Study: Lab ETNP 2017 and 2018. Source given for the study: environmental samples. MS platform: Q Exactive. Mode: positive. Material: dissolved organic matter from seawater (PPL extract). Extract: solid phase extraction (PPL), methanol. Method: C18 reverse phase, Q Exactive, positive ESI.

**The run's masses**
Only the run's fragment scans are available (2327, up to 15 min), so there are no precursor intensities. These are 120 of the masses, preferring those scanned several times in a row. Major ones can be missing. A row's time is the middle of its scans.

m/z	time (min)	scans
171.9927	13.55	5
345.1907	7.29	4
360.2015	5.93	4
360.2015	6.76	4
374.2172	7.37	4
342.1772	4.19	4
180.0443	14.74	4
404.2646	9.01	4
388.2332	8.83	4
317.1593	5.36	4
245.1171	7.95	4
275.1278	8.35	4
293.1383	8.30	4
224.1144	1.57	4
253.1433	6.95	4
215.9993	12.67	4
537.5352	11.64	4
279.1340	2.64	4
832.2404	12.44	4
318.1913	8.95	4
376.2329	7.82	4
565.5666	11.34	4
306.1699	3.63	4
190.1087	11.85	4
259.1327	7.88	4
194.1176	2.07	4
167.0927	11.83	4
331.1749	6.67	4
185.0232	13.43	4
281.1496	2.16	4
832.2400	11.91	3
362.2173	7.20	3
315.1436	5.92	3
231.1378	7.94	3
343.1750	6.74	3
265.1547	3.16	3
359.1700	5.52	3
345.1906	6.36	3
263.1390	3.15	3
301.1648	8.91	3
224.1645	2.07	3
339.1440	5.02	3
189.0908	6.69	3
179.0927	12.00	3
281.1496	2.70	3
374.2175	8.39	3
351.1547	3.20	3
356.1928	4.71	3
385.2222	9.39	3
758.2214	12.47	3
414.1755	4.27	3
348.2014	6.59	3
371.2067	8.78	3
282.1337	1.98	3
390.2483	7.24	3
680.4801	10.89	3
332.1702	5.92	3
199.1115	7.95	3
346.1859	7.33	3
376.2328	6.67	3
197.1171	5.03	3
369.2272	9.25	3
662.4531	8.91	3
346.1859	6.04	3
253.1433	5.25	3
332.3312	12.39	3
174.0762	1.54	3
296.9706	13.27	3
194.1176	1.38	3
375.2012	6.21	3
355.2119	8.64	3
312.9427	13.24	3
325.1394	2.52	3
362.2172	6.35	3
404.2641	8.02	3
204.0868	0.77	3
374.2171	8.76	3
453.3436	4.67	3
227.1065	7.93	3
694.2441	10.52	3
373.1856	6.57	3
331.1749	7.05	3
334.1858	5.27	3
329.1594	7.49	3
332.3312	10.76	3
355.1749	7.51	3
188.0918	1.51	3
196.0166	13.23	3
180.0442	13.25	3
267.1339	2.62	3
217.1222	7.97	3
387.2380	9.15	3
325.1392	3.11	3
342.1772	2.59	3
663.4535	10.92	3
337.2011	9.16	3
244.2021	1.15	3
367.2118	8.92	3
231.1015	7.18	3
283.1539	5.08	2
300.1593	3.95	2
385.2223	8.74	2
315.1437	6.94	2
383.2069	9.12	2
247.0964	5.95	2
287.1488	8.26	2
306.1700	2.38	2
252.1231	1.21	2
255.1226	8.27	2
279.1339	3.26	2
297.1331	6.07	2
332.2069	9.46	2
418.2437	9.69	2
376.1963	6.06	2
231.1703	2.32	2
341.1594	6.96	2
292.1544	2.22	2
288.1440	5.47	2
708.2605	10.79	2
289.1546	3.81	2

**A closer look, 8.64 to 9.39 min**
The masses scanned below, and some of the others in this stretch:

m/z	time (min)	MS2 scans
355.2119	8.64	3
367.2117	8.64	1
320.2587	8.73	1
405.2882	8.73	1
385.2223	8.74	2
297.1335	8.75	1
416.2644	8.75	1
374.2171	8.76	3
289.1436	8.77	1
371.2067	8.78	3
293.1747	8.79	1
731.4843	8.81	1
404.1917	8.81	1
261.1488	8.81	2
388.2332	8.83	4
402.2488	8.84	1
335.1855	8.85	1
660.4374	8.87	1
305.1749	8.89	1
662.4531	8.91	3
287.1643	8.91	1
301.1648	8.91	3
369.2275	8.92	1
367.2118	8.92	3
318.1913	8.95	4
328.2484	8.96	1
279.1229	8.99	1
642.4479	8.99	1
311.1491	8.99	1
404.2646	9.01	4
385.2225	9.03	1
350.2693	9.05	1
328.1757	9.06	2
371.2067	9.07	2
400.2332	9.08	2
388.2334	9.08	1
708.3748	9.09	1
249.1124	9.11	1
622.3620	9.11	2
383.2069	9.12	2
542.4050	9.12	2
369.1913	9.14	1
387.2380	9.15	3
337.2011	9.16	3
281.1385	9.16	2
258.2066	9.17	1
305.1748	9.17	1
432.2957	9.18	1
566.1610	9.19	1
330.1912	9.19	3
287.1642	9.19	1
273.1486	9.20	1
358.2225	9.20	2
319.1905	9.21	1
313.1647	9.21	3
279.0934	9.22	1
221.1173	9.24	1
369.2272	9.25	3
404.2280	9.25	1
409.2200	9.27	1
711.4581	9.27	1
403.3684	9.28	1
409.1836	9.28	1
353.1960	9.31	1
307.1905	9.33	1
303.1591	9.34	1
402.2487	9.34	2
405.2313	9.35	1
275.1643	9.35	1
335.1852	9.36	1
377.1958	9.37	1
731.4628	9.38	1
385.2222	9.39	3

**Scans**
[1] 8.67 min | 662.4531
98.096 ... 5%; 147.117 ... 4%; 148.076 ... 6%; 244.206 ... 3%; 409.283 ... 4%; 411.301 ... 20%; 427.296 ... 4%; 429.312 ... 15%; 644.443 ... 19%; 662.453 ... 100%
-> Best ion formula, uncertain: C40H60N3O5+. Estimated probability 0.81.
Fragment ions:
98.096 = C6H12N+
147.117 = C11H15+
148.076 = C9H10NO+
244.206 = C17H26N+
409.283 = C23H39NO5+•
411.301 = C26H39N2O2+
427.296 = C26H39N2O3+
429.312 = C26H41N2O3+
644.443 = C40H58N3O4+ (H2O lost)
662.453 = C40H60N3O5+ (precursor)

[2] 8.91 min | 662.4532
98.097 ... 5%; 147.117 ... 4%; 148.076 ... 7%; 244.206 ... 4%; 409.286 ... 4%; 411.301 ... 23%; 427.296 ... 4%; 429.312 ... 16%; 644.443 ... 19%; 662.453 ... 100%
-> Best ion formula, uncertain: C40H60N3O5+. Estimated probability 0.81.
Fragment ions:
98.097 = C6H12N+
147.117 = C11H15+
148.076 = C9H10NO+
244.206 = C17H26N+
409.286 = C26H37N2O2+
411.301 = C26H39N2O2+
427.296 = C26H39N2O3+
429.312 = C26H41N2O3+
644.443 = C40H58N3O4+ (H2O lost)
662.453 = C40H60N3O5+ (precursor)

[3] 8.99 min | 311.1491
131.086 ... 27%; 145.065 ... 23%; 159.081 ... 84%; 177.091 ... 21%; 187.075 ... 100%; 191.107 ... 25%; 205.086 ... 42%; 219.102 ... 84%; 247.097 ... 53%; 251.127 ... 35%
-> Ion C16H23O6+, likely [M+H]+ of C16H22O6; structure open. Estimated probability 0.93.
Chance of each structure for C16H22O6 [M+H]+:
COC(=O)CCc1oc(CCCC(C)=O)c(C)c1C(=O)OC (0.08)
trimethyl 6,7-dimethylidenecyclooctane-1,1,4-tricarboxylate, C=C1CC(C(=O)OC)CCC(C(=O)OC)(C(=O)OC)CC1=C (0.03)
none of these (0.89)
Fragment ions:
131.086 = C10H11+ (C6H12O6 lost)
145.065 = C10H9O+ (C6H14O5 lost)
159.081 = C11H11O+ (C5H12O5 lost)
177.091 = C11H13O2+ (C5H10O4 lost)
191.107 = C12H15O2+ (C4H8O4 lost)
205.086 = C12H13O3+ (C4H10O3 lost)
219.102 = C13H15O3+ (C3H8O3 lost)
247.097 = C14H15O4+
251.127 = C14H19O4+ (C2H4O2 lost)

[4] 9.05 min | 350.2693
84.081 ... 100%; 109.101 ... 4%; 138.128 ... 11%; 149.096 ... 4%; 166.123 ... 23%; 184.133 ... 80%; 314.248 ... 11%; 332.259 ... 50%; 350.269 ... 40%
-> Ion formula C21H36NO3+; adduct and structure open. Estimated probability 1.00.
Fragment ions:
84.081 = C5H10N+
138.128 = C9H16N+
166.123 = C10H16NO+ (C11H20O2 lost)
184.133 = C10H18NO2+ (C11H18O lost)
314.248 = C21H32NO+ (2 H2O lost)
332.259 = C21H34NO2+ (H2O lost)
350.269 = C21H36NO3+ (precursor)

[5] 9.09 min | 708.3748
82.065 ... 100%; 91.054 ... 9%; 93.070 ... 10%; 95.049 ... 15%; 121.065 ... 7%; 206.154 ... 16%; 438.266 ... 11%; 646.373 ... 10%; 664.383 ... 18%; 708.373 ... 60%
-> Ranked ion formulas (unconfirmed): C40H54NO10+ 0.52. Top candidate: [M+H]+ of C40H53NO10. Assuming C40H54NO10+: assigned ions: 664.383 C39H54NO8+, 646.373 C39H52NO7+, 206.154 C13H20NO+, 121.065 C8H9O+, 95.049 C6H7O+, 93.070 C7H9+, 91.054 C7H7+, 82.065 C5H8N+. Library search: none.

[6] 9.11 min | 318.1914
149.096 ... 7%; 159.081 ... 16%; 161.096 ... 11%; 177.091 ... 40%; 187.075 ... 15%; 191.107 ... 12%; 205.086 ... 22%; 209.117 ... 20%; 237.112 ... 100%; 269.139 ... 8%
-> Ion C15H28NO6+, likely [M+NH4]+ of C15H24O6; structure open. Estimated probability 1.00.
Fragment ions:
149.096 = C10H13O+
159.081 = C11H11O+
161.096 = C11H13O+
187.075 = C12H11O2+
191.107 = C12H15O2+
205.086 = C12H13O3+
209.117 = C12H17O3+
237.112 = C13H17O4+
269.139 = C14H21O5+

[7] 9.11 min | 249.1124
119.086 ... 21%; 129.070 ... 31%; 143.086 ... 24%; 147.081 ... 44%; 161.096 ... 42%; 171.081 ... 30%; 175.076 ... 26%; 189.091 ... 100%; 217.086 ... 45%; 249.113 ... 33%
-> Ion formula C14H17O4+; adduct and structure open. Estimated probability 1.00.
Fragment ions:
119.086 = C9H11+ (C5H6O4 lost)
129.070 = C10H9+ (C4H8O4 lost)
143.086 = C11H11+ (C3H6O4 lost)
147.081 = C10H11O+ (C4H6O3 lost)
161.096 = C11H13O+ (C3H4O3 lost)
171.081 = C12H11O+ (C2H6O3 lost)
175.076 = C11H11O2+ (C3H6O2 lost)
189.091 = C12H13O2+ (C2H4O2 lost)
217.086 = C13H13O3+ (CH4O lost)
249.113 = C14H17O4+ (precursor)

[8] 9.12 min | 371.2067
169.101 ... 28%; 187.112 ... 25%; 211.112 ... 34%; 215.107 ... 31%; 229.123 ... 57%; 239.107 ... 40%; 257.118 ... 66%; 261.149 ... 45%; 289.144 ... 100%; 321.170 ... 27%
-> Ion C19H31O7+, likely [M+H]+ of C19H30O7; structure open. Estimated probability 0.95.
Fragment ions:
169.101 = C13H13+
187.112 = C13H15O+
239.107 = C16H15O2+
257.118 = C16H17O3+
261.149 = C16H21O3+
289.144 = C17H21O4+
321.170 = C18H25O5+

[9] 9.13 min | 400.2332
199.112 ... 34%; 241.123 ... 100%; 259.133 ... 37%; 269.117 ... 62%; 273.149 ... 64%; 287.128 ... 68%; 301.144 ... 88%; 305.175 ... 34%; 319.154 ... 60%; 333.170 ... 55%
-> Ion C20H34NO7+, likely [M+NH4]+ of C20H30O7; structure open. Estimated probability 0.96.
Fragment ions:
199.112 = C14H15O+
269.117 = C17H17O3+
273.149 = C17H21O3+
287.128 = C17H19O4+
301.144 = C18H21O4+
305.175 = C18H25O4+
319.154 = C18H23O5+
333.170 = C19H25O5+

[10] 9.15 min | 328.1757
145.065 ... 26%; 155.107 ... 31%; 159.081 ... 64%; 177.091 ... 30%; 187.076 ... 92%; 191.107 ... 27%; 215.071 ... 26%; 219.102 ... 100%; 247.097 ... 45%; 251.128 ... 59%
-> Ion C16H26NO6+, likely [M+NH4]+ of C16H22O6; structure open. Estimated probability 0.97.
Fragment ions:
145.065 = C10H9O+
155.107 = C9H15O2+ (C7H11NO4 lost)
159.081 = C11H11O+
177.091 = C11H13O2+ (C5H13NO4 lost)
191.107 = C12H15O2+ (C4H11NO4 lost)
215.071 = C13H11O3+
219.102 = C13H15O3+
247.097 = C14H15O4+
251.128 = C14H19O4+ (C2H7NO2 lost)

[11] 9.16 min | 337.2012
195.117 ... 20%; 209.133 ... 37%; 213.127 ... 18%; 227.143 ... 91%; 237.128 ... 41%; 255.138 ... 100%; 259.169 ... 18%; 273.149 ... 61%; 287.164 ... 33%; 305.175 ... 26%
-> Ion formula C19H29O5+; adduct and structure open. Estimated probability 1.00.
Fragment ions:
209.133 = C16H17+
227.143 = C16H19O+
237.128 = C17H17O+
255.138 = C17H19O2+
259.169 = C17H23O2+ (C2H6O3 lost)
273.149 = C17H21O3+
287.164 = C18H23O3+
305.175 = C18H25O4+ (CH4O lost)

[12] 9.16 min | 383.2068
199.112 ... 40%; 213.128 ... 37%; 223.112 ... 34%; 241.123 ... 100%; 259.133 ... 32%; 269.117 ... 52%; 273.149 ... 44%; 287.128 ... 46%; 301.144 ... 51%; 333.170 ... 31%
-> Comes out with scan 9, and the two masses fit one molecule, C20H30O7, as [M+NH4]+ there and [M+H]+ here. The ion is then C20H31O7+.
Fragment ions:
199.112 = C14H15O+
269.117 = C17H17O3+
273.149 = C17H21O3+
287.128 = C17H19O4+
301.144 = C18H21O4+
333.170 = C19H25O5+

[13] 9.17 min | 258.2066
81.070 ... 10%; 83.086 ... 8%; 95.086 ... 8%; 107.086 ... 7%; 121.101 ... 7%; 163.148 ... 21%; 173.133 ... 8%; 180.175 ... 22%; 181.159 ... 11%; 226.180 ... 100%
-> Ion formula C14H28NO3+; adduct and structure open. Estimated probability 1.00.
Fragment ions:
81.070 = C6H9+ (C8H19NO3 lost)
83.086 = C6H11+ (C8H17NO3 lost)
95.086 = C7H11+ (C7H17NO3 lost)
107.086 = C8H11+
121.101 = C9H13+
163.148 = C12H19+
173.133 = C13H17+
180.175 = C12H22N+ (C2H6O3 lost)
181.159 = C12H21O+ (C2H7NO2 lost)
226.180 = C13H24NO2+ (CH4O lost)

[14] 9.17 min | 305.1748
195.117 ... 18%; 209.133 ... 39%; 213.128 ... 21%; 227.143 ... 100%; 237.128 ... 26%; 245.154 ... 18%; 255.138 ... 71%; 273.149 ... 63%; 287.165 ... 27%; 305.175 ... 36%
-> Ion formula C18H25O4+; adduct and structure open. Estimated probability 1.00.
Fragment ions:
195.117 = C15H15+
209.133 = C16H17+
213.128 = C15H17O+ (C3H8O3 lost)
227.143 = C16H19O+ (C2H6O3 lost)
237.128 = C17H17O+
245.154 = C16H21O2+ (C2H4O2 lost)
255.138 = C17H19O2+
273.149 = C17H21O3+ (CH4O lost)
287.165 = C18H23O3+ (H2O lost)
305.175 = C18H25O4+ (precursor)

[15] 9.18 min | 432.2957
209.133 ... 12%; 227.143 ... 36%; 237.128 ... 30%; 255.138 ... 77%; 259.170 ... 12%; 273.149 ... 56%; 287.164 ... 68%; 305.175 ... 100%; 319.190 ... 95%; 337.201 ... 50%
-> Best ion formula, uncertain: C22H42NO7+. This ion alone may not settle the call. Some main peaks are unassigned, so the spectrum may be mixed.

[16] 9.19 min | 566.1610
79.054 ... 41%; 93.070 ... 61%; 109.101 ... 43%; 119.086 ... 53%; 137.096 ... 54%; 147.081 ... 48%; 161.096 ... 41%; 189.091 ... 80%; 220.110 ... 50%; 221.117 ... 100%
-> Small ions: 137.096 C9H13O+, 119.086 C9H11+, 109.101 C8H13+, 93.070 C7H9+, 79.054 C6H7+. Ranked ion formulas (unconfirmed): C24H28N3O13+ 0.35. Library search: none.

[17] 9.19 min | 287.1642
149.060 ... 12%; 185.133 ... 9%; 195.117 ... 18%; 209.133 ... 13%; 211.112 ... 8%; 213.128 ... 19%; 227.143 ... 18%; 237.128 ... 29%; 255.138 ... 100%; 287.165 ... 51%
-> Ion formula C18H23O3+; adduct and structure open. Estimated probability 1.00.
Fragment ions:
149.060 = C9H9O2+ (C9H14O lost)
185.133 = C14H17+ (C4H6O3 lost)
195.117 = C15H15+ (C3H8O3 lost)
209.133 = C16H17+ (C2H6O3 lost)
211.112 = C15H15O+ (C3H8O2 lost)
213.128 = C15H17O+ (C3H6O2 lost)
227.143 = C16H19O+ (C2H4O2 lost)
237.128 = C17H17O+
255.138 = C17H19O2+ (CH4O lost)
287.165 = C18H23O3+ (precursor)

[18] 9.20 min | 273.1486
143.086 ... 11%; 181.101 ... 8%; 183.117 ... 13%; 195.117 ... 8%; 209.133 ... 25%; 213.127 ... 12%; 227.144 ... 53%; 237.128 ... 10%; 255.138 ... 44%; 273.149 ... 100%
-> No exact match. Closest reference: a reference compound, C=C1C(=O)OC2C1CCC(C)C(CCC(=O)O)C2(C)O ([M+H-2H2O]+ 247.1329), shifted by +26.0157 (+C2H2). That gives C17H21O3+. The link is tentative.
Fragment ions:
143.086 = C11H11+ (C6H10O3 lost)
181.101 = C14H13+ (C3H8O3 lost)
183.117 = C14H15+ (C3H6O3 lost)
195.117 = C15H15+ (C2H6O3 lost)
209.133 = C16H17+ (CH2O2 + H2O lost)
213.127 = C15H17O+ (C2H4O2 lost)
227.144 = C16H19O+ (CH2O2 lost)
237.128 = C17H17O+ (2 H2O lost)
255.138 = C17H19O2+ (H2O lost)
273.149 = C17H21O3+ (precursor)

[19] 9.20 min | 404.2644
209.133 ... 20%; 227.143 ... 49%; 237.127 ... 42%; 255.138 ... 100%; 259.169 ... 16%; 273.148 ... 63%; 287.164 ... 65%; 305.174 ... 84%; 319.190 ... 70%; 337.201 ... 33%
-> Ion C20H38NO7+, likely [M+NH4]+ of C20H34O7; structure open. Estimated probability 0.84.
Fragment ions:
209.133 = C16H17+
259.169 = C17H23O2+
273.148 = C17H21O3+
287.164 = C18H23O3+
305.174 = C18H25O4+
319.190 = C19H27O4+
337.201 = C19H29O5+

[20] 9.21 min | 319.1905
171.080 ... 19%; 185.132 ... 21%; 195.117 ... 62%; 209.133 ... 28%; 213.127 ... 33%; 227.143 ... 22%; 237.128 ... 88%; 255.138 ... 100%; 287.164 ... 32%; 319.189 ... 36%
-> Ion formula C19H27O4+; adduct and structure open. Estimated probability 1.00.
Fragment ions:
171.080 = C12H11O+ (C7H16O3 lost)
185.132 = C14H17+ (C5H10O4 lost)
209.133 = C16H17+
213.127 = C15H17O+ (C4H10O3 lost)
227.143 = C16H19O+ (C3H8O3 lost)
237.128 = C17H17O+
255.138 = C17H19O2+
287.164 = C18H23O3+ (CH4O lost)
319.189 = C19H27O4+ (precursor)

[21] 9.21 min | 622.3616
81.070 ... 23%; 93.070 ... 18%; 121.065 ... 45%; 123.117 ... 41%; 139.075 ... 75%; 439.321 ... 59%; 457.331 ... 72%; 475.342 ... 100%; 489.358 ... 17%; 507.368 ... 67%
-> Best ion formula, uncertain: C30H56NO10S+. Estimated probability 0.75.
Fragment ions:
81.070 = C6H9+
93.070 = C7H9+
121.065 = C8H9O+
123.117 = C9H15+
139.075 = C8H11O2+
439.321 = C29H43O3+
457.331 = C29H45O4+
475.342 = C29H47O5+

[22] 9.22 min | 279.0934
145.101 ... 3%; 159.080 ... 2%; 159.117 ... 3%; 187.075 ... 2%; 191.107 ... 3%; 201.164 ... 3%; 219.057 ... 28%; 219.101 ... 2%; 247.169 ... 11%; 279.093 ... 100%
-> Ion formula C18H16OP+; adduct and structure open.

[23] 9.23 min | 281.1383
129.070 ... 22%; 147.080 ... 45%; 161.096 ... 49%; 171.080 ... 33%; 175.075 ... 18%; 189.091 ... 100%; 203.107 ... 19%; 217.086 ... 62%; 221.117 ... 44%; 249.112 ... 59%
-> Ion formula C15H21O5+; adduct and structure open. Estimated probability 1.00.
Fragment ions:
129.070 = C10H9+ (C5H12O5 lost)
147.080 = C10H11O+ (C5H10O4 lost)
161.096 = C11H13O+ (C4H8O4 lost)
171.080 = C12H11O+
175.075 = C11H11O2+ (C4H10O3 lost)
189.091 = C12H13O2+ (C3H8O3 lost)
203.107 = C13H15O2+ (C2H6O3 lost)
217.086 = C13H13O3+
221.117 = C13H17O3+ (C2H4O2 lost)
249.112 = C14H17O4+ (CH4O lost)

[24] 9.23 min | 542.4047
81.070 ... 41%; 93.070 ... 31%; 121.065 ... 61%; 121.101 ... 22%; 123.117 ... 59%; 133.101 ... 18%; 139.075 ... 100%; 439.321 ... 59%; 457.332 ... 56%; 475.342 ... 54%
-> Ion C30H56NO7+, likely [M+NH4]+ of C30H52O7; structure open. Estimated probability 0.96.
Fragment ions:
81.070 = C6H9+
93.070 = C7H9+
121.065 = C8H9O+
121.101 = C9H13+
123.117 = C9H15+
133.101 = C10H13+
139.075 = C8H11O2+
439.321 = C29H43O3+
457.332 = C29H45O4+
475.342 = C29H47O5+

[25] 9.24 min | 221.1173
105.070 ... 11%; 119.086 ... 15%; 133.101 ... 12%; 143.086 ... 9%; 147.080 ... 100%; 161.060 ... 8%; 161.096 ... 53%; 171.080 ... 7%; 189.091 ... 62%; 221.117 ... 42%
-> Ion formula C13H17O3+; adduct and structure open. Estimated probability 1.00.
Fragment ions:
105.070 = C8H9+ (C5H8O3 lost)
119.086 = C9H11+ (C4H6O3 lost)
133.101 = C10H13+ (C3H4O3 lost)
143.086 = C11H11+ (C2H6O3 lost)
147.080 = C10H11O+ (C3H6O2 lost)
161.060 = C10H9O2+ (C3H8O lost)
161.096 = C11H13O+ (C2H4O2 lost)
171.080 = C12H11O+
189.091 = C12H13O2+ (CH4O lost)
221.117 = C13H17O3+ (precursor)

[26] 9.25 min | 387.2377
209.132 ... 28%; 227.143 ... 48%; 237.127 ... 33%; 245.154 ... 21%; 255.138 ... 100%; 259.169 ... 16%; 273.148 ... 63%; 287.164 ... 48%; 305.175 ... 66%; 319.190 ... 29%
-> Likely calcium adduct ion: CaC15H38N3O4Na+. Estimated probability 0.57.

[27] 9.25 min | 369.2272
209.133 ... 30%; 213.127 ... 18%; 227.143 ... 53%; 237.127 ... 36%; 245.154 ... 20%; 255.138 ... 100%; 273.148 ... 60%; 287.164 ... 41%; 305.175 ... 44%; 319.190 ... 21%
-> Ion C20H33O6+, likely [M+H]+ of C20H32O6; structure open. Estimated probability 0.82.
Fragment ions:
237.127 = C17H17O+
255.138 = C17H19O2+
273.148 = C17H21O3+
287.164 = C18H23O3+
305.175 = C18H25O4+
319.190 = C19H27O4+

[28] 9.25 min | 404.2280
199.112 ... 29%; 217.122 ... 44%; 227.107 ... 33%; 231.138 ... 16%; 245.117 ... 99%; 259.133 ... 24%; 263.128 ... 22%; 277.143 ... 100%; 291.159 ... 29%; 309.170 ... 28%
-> Ion C19H34NO8+, likely [M+NH4]+ of C19H30O8; structure open. Estimated probability 0.90.
Fragment ions:
199.112 = C14H15O+
217.122 = C14H17O2+
259.133 = C16H19O3+
277.143 = C16H21O4+
291.159 = C17H23O4+
309.170 = C17H25O5+

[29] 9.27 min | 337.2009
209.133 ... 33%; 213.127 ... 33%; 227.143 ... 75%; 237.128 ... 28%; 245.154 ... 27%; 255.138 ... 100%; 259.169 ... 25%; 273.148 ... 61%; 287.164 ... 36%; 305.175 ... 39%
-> Ion C19H29O5+, likely [M+H]+ of C19H28O5; structure open. Estimated probability 0.93.
Fragment ions:
209.133 = C16H17+
227.143 = C16H19O+
237.128 = C17H17O+
245.154 = C16H21O2+ (C3H8O3 lost)
255.138 = C17H19O2+
259.169 = C17H23O2+ (C2H6O3 lost)
273.148 = C17H21O3+
287.164 = C18H23O3+
305.175 = C18H25O4+ (CH4O lost)

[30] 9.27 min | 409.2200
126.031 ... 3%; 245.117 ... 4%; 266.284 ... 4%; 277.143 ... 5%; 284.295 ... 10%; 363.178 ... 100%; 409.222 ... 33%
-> Best ion formula, uncertain: C20H34NaO7+. This ion alone may not settle the call. Estimated probability 0.56.
Fragment ions:
363.178 = C18H28NaO6+ (C2H6O lost)
409.222 = C20H34NaO7+ (precursor)

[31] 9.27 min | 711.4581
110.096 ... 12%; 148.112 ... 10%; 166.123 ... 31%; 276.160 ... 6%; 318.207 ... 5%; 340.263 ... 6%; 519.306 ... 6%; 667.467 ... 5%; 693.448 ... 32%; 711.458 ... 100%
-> Best ion formula, uncertain: C41H63N2O8+. Estimated probability 0.59.
Fragment ions:
110.096 = C7H12N+
148.112 = C10H14N+
166.123 = C10H16NO+
276.160 = C16H22NO3+
318.207 = C19H28NO3+
340.263 = C23H34NO+
519.306 = C28H43N2O7+ (C13H20O lost)
667.467 = C40H63N2O6+ (CO2 lost)
693.448 = C41H61N2O7+ (H2O lost)
711.458 = C41H63N2O8+ (precursor)

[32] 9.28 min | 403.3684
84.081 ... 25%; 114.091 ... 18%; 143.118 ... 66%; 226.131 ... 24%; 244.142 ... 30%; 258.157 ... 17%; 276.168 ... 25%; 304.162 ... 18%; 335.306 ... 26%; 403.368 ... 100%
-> Ion formula C26H47N2O+; adduct and structure open. This scan alone may not settle the call.

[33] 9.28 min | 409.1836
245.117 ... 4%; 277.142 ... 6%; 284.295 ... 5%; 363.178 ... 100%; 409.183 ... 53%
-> Appears at about the same time as scan 28, and the two masses fit one molecule, C19H30O8, as [M+NH4]+ there and [M+Na]+ here. The ion is then C19H30NaO8+.
Fragment ions:
363.178 = C18H28NaO6+ (CH2O2 lost)
409.183 = C19H30NaO8+ (precursor)

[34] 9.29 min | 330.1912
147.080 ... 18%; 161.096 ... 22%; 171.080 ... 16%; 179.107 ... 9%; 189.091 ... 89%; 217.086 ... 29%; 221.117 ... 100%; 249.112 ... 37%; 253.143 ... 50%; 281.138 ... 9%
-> Ion C16H28NO6+, likely [M+NH4]+ of C16H24O6; structure open. Estimated probability 0.99.
Fragment ions:
147.080 = C10H11O+
161.096 = C11H13O+
171.080 = C12H11O+
179.107 = C11H15O2+ (C5H13NO4 lost)
217.086 = C13H13O3+
221.117 = C13H17O3+
249.112 = C14H17O4+
253.143 = C14H21O4+ (C2H7NO2 lost)
281.138 = C15H21O5+

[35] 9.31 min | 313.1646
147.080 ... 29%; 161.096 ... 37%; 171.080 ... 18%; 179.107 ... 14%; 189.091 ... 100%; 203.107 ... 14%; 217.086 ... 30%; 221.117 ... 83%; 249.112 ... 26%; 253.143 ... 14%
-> Ion C16H25O6+, likely [M+H]+ of C16H24O6; structure open. Estimated probability 0.97.
Fragment ions:
147.080 = C10H11O+ (C6H14O5 lost)
161.096 = C11H13O+ (C5H12O5 lost)
171.080 = C12H11O+
179.107 = C11H15O2+ (C5H10O4 lost)
203.107 = C13H15O2+
217.086 = C13H13O3+
221.117 = C13H17O3+ (C3H8O3 lost)
249.112 = C14H17O4+
253.143 = C14H21O4+ (C2H4O2 lost)

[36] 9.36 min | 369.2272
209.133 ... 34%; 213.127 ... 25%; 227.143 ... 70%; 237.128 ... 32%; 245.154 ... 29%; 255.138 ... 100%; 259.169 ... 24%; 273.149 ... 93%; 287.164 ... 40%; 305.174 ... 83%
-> Ion C20H33O6+, likely [M+H]+ of C20H32O6; structure open. Estimated probability 0.80.
Fragment ions:
237.128 = C17H17O+
255.138 = C17H19O2+
259.169 = C17H23O2+
273.149 = C17H21O3+
287.164 = C18H23O3+
305.174 = C18H25O4+

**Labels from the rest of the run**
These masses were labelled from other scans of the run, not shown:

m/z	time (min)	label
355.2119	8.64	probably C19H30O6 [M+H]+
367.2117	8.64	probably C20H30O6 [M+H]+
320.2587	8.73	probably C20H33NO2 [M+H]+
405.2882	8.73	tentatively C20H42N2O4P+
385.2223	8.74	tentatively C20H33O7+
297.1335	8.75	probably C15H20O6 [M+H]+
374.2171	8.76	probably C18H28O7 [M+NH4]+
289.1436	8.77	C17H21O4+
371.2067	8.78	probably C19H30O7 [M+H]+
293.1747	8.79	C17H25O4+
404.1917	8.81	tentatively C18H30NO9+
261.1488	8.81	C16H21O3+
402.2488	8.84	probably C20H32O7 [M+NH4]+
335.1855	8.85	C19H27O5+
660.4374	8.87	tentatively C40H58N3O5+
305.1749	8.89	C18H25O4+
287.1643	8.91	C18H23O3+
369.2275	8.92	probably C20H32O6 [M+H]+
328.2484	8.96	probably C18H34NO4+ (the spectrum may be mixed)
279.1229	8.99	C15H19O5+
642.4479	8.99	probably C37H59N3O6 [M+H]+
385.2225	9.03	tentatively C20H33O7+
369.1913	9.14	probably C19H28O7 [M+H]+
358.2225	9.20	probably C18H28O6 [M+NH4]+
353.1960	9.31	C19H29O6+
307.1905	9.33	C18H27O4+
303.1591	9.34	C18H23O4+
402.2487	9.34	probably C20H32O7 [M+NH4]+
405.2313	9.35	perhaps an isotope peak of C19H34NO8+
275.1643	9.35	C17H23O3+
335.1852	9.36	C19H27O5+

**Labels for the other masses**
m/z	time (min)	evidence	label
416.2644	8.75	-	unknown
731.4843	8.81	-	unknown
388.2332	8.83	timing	probably [M+NH4]+ of the molecule that gives 371.2067 (C19H30O7)
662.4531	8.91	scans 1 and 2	tentatively C40H60N3O5+
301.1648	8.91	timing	probably [M+H]+ of the molecule that gives 318.1913 (C15H24O6)
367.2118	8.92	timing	probably [M+H-H2O]+ of the molecule that gives 402.2488 (C20H32O7)
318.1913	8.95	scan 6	probably C15H24O6 [M+NH4]+
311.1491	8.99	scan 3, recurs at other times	probably C16H22O6 [M+H]+ (perhaps background, or a peak's tail)
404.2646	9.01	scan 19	probably C20H34O7 [M+NH4]+
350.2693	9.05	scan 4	C21H36NO3+
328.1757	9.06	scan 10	probably C16H22O6 [M+NH4]+
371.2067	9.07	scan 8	probably C19H30O7 [M+H]+
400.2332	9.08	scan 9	probably C20H30O7 [M+NH4]+
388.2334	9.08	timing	probably [M+NH4]+ of the molecule that gives 371.2067 (C19H30O7)
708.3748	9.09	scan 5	unknown
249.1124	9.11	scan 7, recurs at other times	C14H17O4+ (perhaps background, or a peak's tail)
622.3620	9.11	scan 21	tentatively C30H56NO10S+
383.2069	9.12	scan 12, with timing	probably [M+H]+ of the molecule that gives 400.2332 (C20H30O7)
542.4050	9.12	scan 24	probably C30H52O7 [M+NH4]+
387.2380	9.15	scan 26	probably a calcium adduct ion
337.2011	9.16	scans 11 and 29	probably C19H28O5 [M+H]+
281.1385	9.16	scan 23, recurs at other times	C15H21O5+ (perhaps background, or a peak's tail)
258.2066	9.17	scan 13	C14H28NO3+
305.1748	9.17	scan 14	C18H25O4+
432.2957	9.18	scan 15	tentatively C22H42NO7+ (the spectrum may be mixed)
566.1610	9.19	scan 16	unknown
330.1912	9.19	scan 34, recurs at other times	probably C16H24O6 [M+NH4]+ (perhaps background, or a peak's tail)
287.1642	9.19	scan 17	C18H23O3+
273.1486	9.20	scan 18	C17H21O3+
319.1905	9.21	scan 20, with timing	probably [M+H-H2O]+ of the molecule that gives 337.2011 (C19H28O5)
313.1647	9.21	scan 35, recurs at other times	probably C16H24O6 [M+H]+ (perhaps background, or a peak's tail)
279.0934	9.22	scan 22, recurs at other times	probably C18H16OP+ (perhaps background, or a peak's tail)
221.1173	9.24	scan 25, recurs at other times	C13H17O3+ (perhaps background, or a peak's tail)
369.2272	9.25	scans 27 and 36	probably C20H32O6 [M+H]+
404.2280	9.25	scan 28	probably C19H30O8 [M+NH4]+
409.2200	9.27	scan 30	tentatively C20H34NaO7+
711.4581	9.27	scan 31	tentatively C41H63N2O8+
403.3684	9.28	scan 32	probably C26H47N2O+
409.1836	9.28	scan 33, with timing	probably [M+Na]+ of the molecule that gives 404.2280 (C19H30O8)
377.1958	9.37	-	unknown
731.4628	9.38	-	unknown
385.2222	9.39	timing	probably [M+H]+ of the molecule that gives 402.2487 (C20H32O7)

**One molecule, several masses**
- At 8.78 min, 2 masses probably come from one molecule, C19H30O7: 371.2067 [M+H]+ and 388.2332 [M+NH4]+.
- At 8.84 min, 2 masses probably come from one molecule, C20H32O7: 402.2488 [M+NH4]+ and 367.2118 [M+H-H2O]+.
- At 8.95 min, 2 masses probably come from one molecule, C15H24O6: 318.1913 [M+NH4]+ and 301.1648 [M+H]+.
- At 9.07 min, 2 masses probably come from one molecule, C19H30O7: 371.2067 [M+H]+ and 388.2334 [M+NH4]+.
- At 9.08 min, 2 masses probably come from one molecule, C20H30O7: 400.2332 [M+NH4]+ and 383.2069 [M+H]+.
- At 9.16 min, 2 masses probably come from one molecule, C19H28O5: 337.2011 [M+H]+ and 319.1905 [M+H-H2O]+.
- At 9.25 min, 2 masses probably come from one molecule, C19H30O8: 404.2280 [M+NH4]+ and 409.1836 [M+Na]+.
- At 9.34 min, 2 masses probably come from one molecule, C20H32O7: 402.2487 [M+NH4]+ and 385.2222 [M+H]+.